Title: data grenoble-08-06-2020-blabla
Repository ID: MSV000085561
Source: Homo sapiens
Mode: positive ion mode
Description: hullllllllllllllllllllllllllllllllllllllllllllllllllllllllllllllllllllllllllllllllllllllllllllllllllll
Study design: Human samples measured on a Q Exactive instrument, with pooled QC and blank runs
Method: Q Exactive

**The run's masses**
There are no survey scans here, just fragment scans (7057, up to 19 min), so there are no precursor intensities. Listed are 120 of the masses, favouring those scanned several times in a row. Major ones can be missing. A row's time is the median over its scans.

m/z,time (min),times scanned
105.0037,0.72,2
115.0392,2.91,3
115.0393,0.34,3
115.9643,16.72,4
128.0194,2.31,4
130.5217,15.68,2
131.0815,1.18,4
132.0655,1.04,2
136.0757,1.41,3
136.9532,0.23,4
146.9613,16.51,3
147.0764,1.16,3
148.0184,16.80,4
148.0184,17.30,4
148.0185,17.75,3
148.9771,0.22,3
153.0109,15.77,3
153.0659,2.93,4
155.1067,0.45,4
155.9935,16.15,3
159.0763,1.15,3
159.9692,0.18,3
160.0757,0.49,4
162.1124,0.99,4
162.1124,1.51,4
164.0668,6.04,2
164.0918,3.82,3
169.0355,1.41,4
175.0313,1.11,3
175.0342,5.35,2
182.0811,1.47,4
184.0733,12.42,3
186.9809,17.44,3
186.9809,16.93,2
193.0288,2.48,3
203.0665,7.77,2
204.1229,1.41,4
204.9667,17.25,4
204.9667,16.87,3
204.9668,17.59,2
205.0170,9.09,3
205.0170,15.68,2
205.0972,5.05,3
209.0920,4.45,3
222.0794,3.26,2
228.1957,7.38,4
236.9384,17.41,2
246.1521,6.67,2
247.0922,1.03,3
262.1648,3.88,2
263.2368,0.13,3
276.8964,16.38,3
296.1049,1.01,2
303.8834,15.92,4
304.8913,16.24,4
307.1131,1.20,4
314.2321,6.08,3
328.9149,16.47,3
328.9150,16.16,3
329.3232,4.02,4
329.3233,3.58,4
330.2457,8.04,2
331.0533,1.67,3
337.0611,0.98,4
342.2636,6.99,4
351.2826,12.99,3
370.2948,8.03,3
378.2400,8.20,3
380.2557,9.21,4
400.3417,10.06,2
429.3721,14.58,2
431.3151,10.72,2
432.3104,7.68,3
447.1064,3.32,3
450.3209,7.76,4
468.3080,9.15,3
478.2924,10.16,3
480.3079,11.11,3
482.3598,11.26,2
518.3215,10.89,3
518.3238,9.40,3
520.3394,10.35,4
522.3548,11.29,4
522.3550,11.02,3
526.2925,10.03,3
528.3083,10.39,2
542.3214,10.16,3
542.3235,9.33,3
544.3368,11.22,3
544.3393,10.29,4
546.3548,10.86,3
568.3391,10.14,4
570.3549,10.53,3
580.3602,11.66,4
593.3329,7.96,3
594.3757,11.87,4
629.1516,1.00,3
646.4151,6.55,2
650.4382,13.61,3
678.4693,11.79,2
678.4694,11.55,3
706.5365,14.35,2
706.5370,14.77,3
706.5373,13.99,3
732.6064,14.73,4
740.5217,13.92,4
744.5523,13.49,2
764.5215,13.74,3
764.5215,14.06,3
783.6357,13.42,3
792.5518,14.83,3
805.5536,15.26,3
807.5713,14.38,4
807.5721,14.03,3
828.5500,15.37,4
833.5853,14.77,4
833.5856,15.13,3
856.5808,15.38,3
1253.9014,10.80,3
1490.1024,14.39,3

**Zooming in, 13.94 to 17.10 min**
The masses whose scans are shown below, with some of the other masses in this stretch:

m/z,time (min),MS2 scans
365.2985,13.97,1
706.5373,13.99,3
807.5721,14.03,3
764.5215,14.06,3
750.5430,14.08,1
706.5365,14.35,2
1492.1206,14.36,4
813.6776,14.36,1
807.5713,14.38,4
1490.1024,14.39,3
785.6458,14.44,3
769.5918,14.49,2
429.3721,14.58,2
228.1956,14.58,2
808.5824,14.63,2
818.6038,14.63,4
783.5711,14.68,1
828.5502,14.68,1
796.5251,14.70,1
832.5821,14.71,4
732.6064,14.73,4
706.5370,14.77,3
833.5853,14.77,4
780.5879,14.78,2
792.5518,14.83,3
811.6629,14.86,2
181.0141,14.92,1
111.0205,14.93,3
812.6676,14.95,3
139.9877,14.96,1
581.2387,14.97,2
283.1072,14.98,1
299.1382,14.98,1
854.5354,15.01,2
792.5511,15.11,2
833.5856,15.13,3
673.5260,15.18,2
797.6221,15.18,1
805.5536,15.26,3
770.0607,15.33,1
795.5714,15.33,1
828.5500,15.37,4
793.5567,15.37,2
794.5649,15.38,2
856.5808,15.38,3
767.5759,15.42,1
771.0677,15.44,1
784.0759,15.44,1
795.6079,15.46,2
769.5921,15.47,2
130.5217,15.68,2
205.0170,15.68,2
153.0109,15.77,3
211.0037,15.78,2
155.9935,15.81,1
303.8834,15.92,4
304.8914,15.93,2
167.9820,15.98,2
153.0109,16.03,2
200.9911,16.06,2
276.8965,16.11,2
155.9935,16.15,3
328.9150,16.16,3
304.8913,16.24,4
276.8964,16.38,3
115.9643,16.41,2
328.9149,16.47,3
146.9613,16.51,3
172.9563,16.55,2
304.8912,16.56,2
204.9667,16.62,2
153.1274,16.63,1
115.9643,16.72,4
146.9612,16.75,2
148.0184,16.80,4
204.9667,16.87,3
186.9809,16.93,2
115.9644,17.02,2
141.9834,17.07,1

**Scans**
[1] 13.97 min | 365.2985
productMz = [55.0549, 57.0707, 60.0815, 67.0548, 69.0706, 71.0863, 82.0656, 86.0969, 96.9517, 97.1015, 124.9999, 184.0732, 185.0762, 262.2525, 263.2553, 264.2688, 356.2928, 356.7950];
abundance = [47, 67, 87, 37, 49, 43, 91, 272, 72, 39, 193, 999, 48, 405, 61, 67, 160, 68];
Small ions: 86.0969 C5H12N+, 82.0656 C5H8N+, 60.0815 C3H10N+.

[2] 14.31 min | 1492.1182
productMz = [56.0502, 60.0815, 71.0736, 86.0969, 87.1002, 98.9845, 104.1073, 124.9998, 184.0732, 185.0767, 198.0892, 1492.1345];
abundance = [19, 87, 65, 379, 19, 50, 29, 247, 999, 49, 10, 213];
Small ions: 86.0969 C5H12N+, 60.0815 C3H10N+.

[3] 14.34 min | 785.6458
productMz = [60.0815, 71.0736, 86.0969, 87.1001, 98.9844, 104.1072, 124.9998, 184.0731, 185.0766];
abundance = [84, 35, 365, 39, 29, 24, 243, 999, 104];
Small ions: 86.0969 C5H12N+, 60.0815 C3H10N+.

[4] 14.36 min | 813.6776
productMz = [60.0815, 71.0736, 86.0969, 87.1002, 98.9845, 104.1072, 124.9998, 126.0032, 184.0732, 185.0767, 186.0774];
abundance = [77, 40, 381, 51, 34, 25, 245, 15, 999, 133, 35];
Small ions: 86.0969 C5H12N+, 60.0815 C3H10N+.

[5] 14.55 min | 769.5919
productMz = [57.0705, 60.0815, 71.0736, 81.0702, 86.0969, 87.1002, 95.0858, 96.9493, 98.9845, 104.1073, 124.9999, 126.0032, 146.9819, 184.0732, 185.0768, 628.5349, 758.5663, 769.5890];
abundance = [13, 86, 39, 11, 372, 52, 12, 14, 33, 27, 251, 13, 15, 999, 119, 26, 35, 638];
Probably PC O-36:4, C44H82NO7P, as [M+H]+. The selected precursor is its M+1 isotope peak. Estimated probability 0.81.

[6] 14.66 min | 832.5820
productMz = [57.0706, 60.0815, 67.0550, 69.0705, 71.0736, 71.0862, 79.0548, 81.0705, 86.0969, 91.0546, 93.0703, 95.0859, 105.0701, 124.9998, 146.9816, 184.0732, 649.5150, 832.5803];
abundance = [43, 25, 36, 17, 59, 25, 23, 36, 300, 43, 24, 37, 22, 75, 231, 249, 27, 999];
Best ion formula, uncertain: C46H84NNaO8P+. Estimated probability 0.57. Class: Glycerophospholipids.
Fragment ions: 832.5803 C46H84NNaO8P+ (precursor) | 146.9816 C2H5NaO4P+ | 105.0701 C8H9+ | 95.0859 C7H11+ | 93.0703 C7H9+ | 91.0546 C7H7+ | 86.0969 C5H12N+ | 81.0705 C6H9+ | 79.0548 C6H7+ | 71.0862 C5H11+ | 69.0705 C5H9+ | 67.0550 C5H7+ | 60.0815 C3H10N+ | 57.0706 C4H9+

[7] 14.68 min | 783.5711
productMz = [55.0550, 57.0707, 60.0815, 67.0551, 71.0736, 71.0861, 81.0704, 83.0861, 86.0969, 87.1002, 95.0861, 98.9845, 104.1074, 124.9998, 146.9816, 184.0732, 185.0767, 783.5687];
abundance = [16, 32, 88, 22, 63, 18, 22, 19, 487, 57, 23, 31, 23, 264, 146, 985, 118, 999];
Best ion formula, uncertain: C42H82NNaO8P+. The selected precursor is its M+1 isotope peak. Estimated probability 0.72.

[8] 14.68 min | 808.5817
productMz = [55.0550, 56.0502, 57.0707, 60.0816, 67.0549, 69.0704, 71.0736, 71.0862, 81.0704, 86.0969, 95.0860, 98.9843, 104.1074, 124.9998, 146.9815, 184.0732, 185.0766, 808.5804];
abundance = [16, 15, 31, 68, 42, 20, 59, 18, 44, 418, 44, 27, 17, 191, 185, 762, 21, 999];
Best ion formula, uncertain: C44H84NNaO8P+. Estimated probability 0.52. Class: Glycerophospholipids.
Fragment ions: 808.5804 C44H84NNaO8P+ (precursor) | 146.9815 C2H5NaO4P+ | 95.0860 C7H11+ | 86.0969 C5H12N+ | 81.0704 C6H9+ | 67.0549 C5H7+ | 60.0816 C3H10N+ | 57.0707 C4H9+

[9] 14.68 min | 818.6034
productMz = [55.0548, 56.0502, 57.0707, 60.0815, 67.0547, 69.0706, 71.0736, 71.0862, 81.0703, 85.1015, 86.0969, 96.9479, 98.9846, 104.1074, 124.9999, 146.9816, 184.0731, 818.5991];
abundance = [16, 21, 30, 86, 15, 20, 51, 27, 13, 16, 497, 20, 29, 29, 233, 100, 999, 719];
Small ions: 86.0969 C5H12N+, 60.0815 C3H10N+.

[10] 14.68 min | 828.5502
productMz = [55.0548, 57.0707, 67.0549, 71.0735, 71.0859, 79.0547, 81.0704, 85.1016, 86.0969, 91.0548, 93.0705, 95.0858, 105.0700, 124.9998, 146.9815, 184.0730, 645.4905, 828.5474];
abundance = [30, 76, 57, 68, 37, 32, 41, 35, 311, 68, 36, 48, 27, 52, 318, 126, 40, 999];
Small ions: 105.0700 C8H9+, 95.0858 C7H11+, 93.0705 C7H9+, 91.0548 C7H7+, 86.0969 C5H12N+, 85.1016 C6H13+, 81.0704 C6H9+, 79.0547 C6H7+, 71.0859 C5H11+, 67.0549 C5H7+, 55.0548 C4H7+.

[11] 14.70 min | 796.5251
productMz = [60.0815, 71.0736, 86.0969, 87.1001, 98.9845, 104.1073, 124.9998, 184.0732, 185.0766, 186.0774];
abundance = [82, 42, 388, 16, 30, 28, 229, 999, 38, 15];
Probably PC 34:2, C42H80NO8P, as [M+K]+. Another ion of the same compound would help confirm this. Estimated probability 0.82.
Fragment ions: 86.0969 C5H12N+ | 60.0815 C3H10N+

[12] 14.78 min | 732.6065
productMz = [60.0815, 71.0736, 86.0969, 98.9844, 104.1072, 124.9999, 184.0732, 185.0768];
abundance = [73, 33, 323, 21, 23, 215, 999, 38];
Best ion formula, uncertain: C41H84N2O6P+. The selected precursor is its M+1 isotope peak. Estimated probability 0.81.

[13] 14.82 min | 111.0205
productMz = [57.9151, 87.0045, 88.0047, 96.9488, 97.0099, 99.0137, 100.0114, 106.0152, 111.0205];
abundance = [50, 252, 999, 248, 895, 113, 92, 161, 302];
Best ion formula, uncertain: C2H8O3P+. A better scan would help confirm this. Much of the strong signal is not assigned to this ion.

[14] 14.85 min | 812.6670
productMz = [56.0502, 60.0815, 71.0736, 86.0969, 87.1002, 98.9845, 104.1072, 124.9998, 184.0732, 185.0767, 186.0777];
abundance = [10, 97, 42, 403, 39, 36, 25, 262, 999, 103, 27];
Small ions: 86.0969 C5H12N+, 60.0815 C3H10N+.

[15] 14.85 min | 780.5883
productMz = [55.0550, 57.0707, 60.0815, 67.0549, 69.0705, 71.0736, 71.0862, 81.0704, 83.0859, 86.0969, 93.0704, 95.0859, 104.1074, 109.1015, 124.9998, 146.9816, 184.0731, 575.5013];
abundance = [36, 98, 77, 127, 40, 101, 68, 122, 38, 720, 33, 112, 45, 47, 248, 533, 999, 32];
C45H83NO7P+; most likely C45H82NO7P as [M+H]+. No structure assigned. Estimated probability 0.86.
Fragment ions: 184.0731 C5H15NO4P+ | 124.9998 C2H6O4P+ | 109.1015 C8H13+ | 104.1074 C5H14NO+ | 95.0859 C7H11+ | 86.0969 C5H12N+ | 81.0704 C6H9+ | 71.0862 C5H11+ | 69.0705 C5H9+ | 67.0549 C5H7+ | 60.0815 C3H10N+ | 57.0707 C4H9+

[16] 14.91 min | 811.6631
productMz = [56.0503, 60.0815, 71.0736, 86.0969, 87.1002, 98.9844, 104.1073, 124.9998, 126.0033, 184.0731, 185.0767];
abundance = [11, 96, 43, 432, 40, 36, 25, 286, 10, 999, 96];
Small ions: 86.0969 C5H12N+, 60.0815 C3H10N+.

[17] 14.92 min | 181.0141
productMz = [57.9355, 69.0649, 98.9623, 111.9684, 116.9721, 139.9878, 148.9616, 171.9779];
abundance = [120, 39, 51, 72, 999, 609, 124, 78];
Likely inorganic or metal-containing ion. Estimated probability 0.80.

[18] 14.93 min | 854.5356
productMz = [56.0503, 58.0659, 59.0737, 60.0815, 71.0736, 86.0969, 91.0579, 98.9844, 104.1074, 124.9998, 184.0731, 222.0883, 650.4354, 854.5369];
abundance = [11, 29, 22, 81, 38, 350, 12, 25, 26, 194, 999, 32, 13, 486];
Small ions: 86.0969 C5H12N+, 60.0815 C3H10N+.

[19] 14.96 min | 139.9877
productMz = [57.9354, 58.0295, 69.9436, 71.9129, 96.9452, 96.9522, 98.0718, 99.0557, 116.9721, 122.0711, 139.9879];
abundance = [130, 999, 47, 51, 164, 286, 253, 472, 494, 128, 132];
Likely inorganic or metal-containing ion. A better scan would help confirm this. Estimated probability 0.78.

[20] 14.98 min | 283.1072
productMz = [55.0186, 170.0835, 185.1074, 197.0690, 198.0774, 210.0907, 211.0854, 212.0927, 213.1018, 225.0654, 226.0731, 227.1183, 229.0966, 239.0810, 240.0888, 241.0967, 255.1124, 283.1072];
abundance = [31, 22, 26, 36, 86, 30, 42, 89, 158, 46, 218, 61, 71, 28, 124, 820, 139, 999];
Composition C16H15N2O3+; not identified further.

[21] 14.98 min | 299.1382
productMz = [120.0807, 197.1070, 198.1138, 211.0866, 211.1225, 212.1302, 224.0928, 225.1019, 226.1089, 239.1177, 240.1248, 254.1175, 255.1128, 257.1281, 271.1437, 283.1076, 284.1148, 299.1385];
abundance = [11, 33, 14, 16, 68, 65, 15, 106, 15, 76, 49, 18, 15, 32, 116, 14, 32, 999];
C17H19N2O3+; most likely C17H18N2O3 as [M+H]+. No structure assigned.

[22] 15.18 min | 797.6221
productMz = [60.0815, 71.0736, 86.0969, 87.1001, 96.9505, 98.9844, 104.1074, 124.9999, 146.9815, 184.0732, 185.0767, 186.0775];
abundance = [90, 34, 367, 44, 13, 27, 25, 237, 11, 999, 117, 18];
Small ions: 86.0969 C5H12N+, 60.0815 C3H10N+.

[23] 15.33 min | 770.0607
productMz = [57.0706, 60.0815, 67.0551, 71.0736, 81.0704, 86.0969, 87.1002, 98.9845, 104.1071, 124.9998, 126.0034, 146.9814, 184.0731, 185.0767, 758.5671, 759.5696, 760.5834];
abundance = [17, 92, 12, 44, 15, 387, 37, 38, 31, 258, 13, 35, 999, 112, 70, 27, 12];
Small ions: 86.0969 C5H12N+, 60.0815 C3H10N+.

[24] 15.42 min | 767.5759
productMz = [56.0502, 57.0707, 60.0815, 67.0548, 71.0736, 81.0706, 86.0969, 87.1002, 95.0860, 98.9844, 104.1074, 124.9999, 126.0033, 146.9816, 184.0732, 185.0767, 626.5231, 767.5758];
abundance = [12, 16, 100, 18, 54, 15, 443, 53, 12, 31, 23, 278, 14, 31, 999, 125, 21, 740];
Small ions: 86.0969 C5H12N+, 60.0815 C3H10N+.

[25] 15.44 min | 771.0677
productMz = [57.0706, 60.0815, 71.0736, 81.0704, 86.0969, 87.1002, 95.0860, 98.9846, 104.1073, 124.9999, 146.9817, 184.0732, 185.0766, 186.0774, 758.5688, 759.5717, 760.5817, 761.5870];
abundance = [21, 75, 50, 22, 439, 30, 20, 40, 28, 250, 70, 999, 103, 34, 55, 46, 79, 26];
Small ions: 86.0969 C5H12N+, 60.0815 C3H10N+.

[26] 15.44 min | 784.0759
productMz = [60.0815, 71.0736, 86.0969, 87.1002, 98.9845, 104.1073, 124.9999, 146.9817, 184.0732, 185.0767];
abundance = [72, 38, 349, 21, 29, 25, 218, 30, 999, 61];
Small ions: 86.0969 C5H12N+, 60.0815 C3H10N+.

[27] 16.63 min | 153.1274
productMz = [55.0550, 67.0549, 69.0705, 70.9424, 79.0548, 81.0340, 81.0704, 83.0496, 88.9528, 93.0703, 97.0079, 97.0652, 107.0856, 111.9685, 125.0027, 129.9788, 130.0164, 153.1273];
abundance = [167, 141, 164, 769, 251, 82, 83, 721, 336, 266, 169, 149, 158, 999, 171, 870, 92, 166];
Composition C10H17O+; not identified further. Much of the strong signal is not assigned to this ion.

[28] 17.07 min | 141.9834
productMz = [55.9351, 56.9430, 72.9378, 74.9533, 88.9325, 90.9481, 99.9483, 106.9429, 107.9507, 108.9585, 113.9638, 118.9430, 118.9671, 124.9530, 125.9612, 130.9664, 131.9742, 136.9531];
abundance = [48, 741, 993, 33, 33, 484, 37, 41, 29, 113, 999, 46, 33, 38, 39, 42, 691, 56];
Likely inorganic or metal-containing ion. Estimated probability 0.80.

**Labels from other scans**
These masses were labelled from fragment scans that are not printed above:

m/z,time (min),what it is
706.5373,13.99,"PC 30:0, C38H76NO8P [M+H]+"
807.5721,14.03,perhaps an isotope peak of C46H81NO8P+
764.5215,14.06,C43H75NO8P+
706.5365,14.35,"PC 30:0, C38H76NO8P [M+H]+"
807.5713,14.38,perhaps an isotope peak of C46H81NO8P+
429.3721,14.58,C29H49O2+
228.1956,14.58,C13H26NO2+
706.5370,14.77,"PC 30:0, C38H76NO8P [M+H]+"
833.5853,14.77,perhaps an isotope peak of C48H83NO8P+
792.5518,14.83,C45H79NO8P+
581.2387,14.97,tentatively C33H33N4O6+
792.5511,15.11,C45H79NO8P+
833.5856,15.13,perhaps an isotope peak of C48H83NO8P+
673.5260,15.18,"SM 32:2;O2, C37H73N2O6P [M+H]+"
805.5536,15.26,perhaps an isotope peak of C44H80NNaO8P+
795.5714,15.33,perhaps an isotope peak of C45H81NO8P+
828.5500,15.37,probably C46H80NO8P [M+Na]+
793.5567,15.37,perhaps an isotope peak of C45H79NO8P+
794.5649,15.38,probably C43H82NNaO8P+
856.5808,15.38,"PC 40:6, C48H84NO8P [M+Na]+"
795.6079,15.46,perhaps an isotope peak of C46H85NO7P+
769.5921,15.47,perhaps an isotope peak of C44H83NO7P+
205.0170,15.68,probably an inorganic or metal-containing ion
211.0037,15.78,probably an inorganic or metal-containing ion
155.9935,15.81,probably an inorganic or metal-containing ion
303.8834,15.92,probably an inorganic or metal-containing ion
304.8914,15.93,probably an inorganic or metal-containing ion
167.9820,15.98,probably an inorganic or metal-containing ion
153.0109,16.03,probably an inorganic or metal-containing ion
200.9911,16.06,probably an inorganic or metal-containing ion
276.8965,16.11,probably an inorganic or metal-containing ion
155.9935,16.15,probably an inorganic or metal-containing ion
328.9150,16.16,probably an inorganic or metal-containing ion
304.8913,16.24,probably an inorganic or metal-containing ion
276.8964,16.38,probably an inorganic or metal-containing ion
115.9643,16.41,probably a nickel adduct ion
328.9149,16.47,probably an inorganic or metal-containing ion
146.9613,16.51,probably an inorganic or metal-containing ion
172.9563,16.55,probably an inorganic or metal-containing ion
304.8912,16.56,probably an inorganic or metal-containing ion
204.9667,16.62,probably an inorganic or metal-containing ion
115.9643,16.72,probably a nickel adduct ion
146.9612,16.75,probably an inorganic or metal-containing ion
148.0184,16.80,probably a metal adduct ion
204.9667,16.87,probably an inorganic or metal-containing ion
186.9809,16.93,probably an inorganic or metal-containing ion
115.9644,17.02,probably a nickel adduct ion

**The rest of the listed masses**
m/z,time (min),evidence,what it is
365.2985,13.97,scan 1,unknown
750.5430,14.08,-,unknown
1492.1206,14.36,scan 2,unknown
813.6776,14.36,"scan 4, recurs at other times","unknown (perhaps background, or a peak's tail)"
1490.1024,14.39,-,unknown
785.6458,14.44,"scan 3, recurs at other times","unknown (perhaps background, or a peak's tail)"
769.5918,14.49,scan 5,perhaps an isotope peak of C44H83NO7P+
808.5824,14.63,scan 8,tentatively C44H84NNaO8P+
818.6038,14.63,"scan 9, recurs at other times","unknown (perhaps background, or a peak's tail)"
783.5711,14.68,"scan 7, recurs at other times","perhaps an isotope peak of C42H82NNaO8P+ (perhaps background, or a peak's tail)"
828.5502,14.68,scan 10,unknown
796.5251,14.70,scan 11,"likely PC 34:2, C42H80NO8P [M+K]+"
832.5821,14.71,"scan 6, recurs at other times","tentatively C46H84NNaO8P+ (perhaps background, or a peak's tail)"
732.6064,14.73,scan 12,perhaps an isotope peak of C41H84N2O6P+
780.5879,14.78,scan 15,probably C45H82NO7P [M+H]+
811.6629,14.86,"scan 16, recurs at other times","unknown (perhaps background, or a peak's tail)"
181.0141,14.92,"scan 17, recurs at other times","probably an inorganic or metal-containing ion (perhaps background, or a peak's tail)"
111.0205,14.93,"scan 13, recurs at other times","tentatively C2H8O3P+ (the spectrum may be mixed) (perhaps background, or a peak's tail)"
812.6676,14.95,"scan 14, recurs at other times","unknown (perhaps background, or a peak's tail)"
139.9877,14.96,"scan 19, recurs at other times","probably an inorganic or metal-containing ion (perhaps background, or a peak's tail)"
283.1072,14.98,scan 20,probably C16H15N2O3+
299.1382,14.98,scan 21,probably C17H18N2O3 [M+H]+
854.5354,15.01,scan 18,unknown
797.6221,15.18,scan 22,unknown
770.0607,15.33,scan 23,unknown
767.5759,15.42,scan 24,unknown
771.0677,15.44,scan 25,unknown
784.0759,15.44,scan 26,unknown
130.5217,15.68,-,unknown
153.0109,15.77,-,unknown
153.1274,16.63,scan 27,probably C10H17O+ (the spectrum may be mixed)
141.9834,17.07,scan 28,probably an inorganic or metal-containing ion